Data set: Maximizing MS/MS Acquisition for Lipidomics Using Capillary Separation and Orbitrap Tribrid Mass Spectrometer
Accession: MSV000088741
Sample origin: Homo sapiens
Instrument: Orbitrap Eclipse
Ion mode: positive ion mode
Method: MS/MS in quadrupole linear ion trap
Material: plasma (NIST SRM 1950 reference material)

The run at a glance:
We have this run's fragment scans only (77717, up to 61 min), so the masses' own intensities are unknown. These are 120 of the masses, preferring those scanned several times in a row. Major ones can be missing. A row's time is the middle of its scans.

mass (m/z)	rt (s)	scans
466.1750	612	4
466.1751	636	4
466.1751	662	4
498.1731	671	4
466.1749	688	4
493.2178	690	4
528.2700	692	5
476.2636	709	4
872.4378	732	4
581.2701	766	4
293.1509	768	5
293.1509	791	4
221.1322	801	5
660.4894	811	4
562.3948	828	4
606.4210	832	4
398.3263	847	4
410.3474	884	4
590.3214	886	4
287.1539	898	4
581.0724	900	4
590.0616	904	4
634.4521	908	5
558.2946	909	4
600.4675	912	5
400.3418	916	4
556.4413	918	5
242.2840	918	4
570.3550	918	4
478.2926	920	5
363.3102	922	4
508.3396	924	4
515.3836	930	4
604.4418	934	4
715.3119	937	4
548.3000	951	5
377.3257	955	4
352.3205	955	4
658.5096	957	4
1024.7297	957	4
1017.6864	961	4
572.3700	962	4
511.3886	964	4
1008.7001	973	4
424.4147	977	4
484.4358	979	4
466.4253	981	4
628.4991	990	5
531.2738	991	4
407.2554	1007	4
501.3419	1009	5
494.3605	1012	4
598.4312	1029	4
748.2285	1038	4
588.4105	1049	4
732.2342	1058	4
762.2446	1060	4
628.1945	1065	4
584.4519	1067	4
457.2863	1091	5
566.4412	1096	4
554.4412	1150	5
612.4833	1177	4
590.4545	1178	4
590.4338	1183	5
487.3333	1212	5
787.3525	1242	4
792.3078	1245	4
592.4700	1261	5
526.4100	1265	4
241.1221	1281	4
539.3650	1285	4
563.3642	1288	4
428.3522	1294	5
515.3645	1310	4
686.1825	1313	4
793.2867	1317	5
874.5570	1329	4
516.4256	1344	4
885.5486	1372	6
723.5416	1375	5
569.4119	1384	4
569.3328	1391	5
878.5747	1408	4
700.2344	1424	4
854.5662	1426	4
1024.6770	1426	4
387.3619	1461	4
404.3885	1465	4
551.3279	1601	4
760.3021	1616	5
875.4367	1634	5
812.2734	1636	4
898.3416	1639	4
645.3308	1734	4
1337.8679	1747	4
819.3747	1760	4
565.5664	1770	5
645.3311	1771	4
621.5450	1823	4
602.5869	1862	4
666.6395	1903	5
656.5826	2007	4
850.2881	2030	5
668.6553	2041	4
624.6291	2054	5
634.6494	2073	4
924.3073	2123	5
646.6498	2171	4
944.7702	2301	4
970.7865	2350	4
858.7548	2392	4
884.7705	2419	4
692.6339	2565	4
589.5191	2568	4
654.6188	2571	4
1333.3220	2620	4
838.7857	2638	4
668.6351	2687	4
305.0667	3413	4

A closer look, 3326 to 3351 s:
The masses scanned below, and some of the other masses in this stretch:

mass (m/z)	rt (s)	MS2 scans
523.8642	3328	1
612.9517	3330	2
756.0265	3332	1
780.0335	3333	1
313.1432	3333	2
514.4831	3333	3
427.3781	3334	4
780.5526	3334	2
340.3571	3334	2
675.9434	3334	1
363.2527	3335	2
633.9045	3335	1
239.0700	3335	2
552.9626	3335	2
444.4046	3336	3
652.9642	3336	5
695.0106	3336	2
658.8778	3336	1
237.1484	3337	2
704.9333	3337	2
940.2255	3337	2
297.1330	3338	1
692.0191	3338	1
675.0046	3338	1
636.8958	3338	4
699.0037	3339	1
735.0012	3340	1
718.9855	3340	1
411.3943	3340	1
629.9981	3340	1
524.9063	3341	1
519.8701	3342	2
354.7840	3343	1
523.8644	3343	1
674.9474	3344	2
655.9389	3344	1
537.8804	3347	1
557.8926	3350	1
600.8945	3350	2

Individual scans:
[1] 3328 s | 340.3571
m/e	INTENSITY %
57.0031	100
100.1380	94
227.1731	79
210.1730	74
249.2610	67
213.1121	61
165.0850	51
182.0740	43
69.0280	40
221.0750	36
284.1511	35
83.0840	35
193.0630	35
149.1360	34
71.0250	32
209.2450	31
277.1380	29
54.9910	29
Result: No formula scored well. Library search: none.

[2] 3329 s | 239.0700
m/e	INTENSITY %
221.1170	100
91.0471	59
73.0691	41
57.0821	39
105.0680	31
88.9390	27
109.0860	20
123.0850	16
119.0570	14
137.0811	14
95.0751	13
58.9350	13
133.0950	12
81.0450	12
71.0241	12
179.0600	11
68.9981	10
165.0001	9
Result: No formula scored well. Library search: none.

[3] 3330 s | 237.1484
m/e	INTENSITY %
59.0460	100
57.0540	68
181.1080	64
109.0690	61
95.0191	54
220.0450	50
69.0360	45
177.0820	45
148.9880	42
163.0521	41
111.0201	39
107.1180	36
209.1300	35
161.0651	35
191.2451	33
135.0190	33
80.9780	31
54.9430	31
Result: Tentative composition C14H21O3+. Another ion of the same compound would help confirm this. Much of the strong signal is not assigned to this ion.

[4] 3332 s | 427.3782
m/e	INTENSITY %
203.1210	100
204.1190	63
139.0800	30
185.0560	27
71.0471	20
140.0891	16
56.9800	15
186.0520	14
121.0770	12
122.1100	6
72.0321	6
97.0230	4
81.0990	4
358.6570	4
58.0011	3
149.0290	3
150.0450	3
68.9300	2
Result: The ion is C26H51O4+. This scan alone may not settle the call. Much of the strong signal is not assigned to this ion.

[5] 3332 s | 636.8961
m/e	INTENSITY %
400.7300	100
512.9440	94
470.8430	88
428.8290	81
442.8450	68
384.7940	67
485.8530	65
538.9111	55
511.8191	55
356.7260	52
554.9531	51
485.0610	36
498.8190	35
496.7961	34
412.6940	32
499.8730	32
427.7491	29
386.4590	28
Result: Likely inorganic or metal-containing ion. Estimated probability 0.65.

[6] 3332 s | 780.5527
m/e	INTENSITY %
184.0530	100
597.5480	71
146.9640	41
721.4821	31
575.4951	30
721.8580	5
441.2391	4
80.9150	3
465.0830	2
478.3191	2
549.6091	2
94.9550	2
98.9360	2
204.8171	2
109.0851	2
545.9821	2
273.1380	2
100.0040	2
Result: Tentative composition C42H80NNaO8P+. Another ion of the same compound would help confirm this.

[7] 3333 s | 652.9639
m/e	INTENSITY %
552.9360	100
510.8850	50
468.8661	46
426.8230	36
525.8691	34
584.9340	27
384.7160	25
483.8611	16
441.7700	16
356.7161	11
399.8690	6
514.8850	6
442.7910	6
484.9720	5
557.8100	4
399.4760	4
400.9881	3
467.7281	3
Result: Likely inorganic or metal-containing ion. Estimated probability 0.65.

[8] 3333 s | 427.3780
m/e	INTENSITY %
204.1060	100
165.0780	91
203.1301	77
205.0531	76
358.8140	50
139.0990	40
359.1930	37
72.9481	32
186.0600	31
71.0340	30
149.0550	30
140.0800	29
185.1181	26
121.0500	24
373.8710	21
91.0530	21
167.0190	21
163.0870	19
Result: The ion is C26H51O4+. This scan alone may not settle the call. Much of the strong signal is not assigned to this ion.

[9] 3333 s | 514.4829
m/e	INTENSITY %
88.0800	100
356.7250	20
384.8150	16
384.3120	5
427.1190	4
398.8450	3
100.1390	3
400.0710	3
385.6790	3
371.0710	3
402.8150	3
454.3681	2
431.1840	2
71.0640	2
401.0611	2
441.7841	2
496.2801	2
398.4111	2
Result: Tentative composition C31H64NO4+. This scan alone may not settle the call. Much of the strong signal is not assigned to this ion.

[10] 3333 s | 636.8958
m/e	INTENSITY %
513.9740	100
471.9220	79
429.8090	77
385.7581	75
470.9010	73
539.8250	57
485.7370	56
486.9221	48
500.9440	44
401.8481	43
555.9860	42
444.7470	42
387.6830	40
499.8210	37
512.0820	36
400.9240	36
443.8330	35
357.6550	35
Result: Likely inorganic or metal-containing ion. Estimated probability 0.65.

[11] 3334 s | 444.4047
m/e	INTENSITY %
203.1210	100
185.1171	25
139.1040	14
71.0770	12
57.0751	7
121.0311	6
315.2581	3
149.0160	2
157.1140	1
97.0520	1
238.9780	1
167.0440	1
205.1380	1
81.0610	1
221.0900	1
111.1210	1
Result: Tentative composition C26H54NO4+. Much of the strong signal is not assigned to this ion.

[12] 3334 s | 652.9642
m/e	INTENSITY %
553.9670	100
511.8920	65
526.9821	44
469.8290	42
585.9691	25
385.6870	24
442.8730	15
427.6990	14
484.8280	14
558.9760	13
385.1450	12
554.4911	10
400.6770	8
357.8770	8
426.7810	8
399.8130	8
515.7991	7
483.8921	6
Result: Likely inorganic or metal-containing ion. Estimated probability 0.65.

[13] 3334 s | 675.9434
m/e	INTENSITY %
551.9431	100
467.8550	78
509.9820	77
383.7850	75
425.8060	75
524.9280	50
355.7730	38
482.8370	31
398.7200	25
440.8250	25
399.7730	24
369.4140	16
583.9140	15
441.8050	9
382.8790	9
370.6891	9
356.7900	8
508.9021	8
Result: Likely inorganic or metal-containing ion. Estimated probability 0.65.

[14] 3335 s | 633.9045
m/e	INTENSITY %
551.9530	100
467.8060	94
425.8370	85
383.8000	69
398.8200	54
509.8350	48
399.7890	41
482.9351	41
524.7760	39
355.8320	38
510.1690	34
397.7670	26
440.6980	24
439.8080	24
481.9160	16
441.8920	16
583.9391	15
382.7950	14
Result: Likely inorganic or metal-containing ion. Estimated probability 0.65.

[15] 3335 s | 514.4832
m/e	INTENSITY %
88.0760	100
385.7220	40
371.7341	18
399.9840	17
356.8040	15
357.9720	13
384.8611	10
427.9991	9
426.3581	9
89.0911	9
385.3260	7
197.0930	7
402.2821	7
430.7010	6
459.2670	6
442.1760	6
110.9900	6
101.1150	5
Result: Tentative composition C31H64NO4+. Much of the strong signal is not assigned to this ion.

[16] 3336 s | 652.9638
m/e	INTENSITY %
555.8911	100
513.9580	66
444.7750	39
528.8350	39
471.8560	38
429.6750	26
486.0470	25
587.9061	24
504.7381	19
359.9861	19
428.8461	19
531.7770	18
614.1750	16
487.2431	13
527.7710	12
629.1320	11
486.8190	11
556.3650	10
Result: Likely inorganic or metal-containing ion. Estimated probability 0.65.

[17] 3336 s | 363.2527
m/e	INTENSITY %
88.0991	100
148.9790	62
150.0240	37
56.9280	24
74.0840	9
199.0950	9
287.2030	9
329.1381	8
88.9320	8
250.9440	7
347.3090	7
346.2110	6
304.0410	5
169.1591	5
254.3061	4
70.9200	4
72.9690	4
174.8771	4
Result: Tentative composition C22H35O4+. Much of the strong signal is not assigned to this ion.

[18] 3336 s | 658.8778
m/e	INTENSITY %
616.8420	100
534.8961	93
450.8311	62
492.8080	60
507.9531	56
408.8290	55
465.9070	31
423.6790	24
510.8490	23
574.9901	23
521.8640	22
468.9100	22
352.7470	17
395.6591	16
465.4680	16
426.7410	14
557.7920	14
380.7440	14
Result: Likely inorganic or metal-containing ion. Estimated probability 0.65.

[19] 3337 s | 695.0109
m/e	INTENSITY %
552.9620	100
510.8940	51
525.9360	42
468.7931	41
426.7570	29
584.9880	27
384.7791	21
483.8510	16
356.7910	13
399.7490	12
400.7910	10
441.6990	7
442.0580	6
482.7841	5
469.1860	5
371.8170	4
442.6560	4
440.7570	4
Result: Likely inorganic or metal-containing ion. Estimated probability 0.65.

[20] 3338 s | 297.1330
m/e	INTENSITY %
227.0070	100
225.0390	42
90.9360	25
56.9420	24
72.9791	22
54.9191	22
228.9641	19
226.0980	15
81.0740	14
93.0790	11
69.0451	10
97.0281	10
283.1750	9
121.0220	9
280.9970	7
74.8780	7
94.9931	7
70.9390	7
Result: No formula scored well. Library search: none.

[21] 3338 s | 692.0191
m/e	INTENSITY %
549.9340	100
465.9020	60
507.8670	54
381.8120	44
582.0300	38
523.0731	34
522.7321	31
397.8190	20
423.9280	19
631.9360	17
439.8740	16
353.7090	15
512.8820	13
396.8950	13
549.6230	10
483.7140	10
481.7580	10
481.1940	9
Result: Likely inorganic or metal-containing ion. Estimated probability 0.65.

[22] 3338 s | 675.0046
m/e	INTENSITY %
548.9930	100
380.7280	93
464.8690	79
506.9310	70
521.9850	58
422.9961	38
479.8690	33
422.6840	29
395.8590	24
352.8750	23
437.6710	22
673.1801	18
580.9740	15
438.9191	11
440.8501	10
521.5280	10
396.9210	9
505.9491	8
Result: Likely inorganic or metal-containing ion. Estimated probability 0.65.

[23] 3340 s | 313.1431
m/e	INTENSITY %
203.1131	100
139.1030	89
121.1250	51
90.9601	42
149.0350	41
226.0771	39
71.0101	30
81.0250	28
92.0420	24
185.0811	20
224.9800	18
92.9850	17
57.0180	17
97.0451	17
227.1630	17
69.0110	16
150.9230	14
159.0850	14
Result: No formula scored well. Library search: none.

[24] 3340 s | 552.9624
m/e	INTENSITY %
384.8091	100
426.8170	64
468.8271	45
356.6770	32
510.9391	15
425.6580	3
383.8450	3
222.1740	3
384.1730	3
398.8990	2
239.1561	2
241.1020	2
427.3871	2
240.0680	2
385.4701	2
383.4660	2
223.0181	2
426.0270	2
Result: Likely inorganic or metal-containing ion. Estimated probability 0.65.

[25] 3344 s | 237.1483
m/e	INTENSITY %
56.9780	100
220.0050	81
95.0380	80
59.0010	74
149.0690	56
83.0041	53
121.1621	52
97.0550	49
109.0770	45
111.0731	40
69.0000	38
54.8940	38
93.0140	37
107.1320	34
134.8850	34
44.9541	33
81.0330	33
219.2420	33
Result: No formula scored well. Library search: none.

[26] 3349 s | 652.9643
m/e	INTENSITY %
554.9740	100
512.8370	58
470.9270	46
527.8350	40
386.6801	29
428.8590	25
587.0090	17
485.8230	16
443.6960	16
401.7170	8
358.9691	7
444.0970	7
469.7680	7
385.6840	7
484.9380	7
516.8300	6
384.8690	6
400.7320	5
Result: Likely inorganic or metal-containing ion. Estimated probability 0.65.

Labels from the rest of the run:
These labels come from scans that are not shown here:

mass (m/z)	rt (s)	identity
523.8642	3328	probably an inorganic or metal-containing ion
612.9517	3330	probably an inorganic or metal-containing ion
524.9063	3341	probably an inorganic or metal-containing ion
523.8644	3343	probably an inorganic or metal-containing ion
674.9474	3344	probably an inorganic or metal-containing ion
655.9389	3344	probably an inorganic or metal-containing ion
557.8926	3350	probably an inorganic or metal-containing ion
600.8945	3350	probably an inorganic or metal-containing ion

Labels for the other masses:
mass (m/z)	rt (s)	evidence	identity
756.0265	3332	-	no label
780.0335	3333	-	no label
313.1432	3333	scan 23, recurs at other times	no label (perhaps background, or a peak's tail)
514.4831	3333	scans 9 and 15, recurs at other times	tentatively C31H64NO4+ (the spectrum may be mixed) (perhaps background, or a peak's tail)
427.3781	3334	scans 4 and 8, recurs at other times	probably C26H51O4+ (the spectrum may be mixed) (perhaps background, or a peak's tail)
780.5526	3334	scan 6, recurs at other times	tentatively C42H80NNaO8P+ (perhaps background, or a peak's tail)
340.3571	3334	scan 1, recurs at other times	no label (perhaps background, or a peak's tail)
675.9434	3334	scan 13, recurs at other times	probably an inorganic or metal-containing ion (perhaps background, or a peak's tail)
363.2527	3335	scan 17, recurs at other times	tentatively C22H35O4+ (the spectrum may be mixed) (perhaps background, or a peak's tail)
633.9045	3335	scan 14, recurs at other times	probably an inorganic or metal-containing ion (perhaps background, or a peak's tail)
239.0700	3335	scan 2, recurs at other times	no label (perhaps background, or a peak's tail)
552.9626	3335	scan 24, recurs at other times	probably an inorganic or metal-containing ion (perhaps background, or a peak's tail)
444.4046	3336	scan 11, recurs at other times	tentatively C26H54NO4+ (the spectrum may be mixed) (perhaps background, or a peak's tail)
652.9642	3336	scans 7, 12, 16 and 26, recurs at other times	probably an inorganic or metal-containing ion (perhaps background, or a peak's tail)
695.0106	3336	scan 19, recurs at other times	probably an inorganic or metal-containing ion (perhaps background, or a peak's tail)
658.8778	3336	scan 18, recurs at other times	probably an inorganic or metal-containing ion (perhaps background, or a peak's tail)
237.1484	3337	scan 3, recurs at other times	tentatively C14H21O3+ (the spectrum may be mixed) (perhaps background, or a peak's tail)
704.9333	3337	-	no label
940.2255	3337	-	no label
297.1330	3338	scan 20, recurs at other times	no label (perhaps background, or a peak's tail)
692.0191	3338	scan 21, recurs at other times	probably an inorganic or metal-containing ion (perhaps background, or a peak's tail)
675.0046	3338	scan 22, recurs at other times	probably an inorganic or metal-containing ion (perhaps background, or a peak's tail)
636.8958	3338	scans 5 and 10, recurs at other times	probably an inorganic or metal-containing ion (perhaps background, or a peak's tail)
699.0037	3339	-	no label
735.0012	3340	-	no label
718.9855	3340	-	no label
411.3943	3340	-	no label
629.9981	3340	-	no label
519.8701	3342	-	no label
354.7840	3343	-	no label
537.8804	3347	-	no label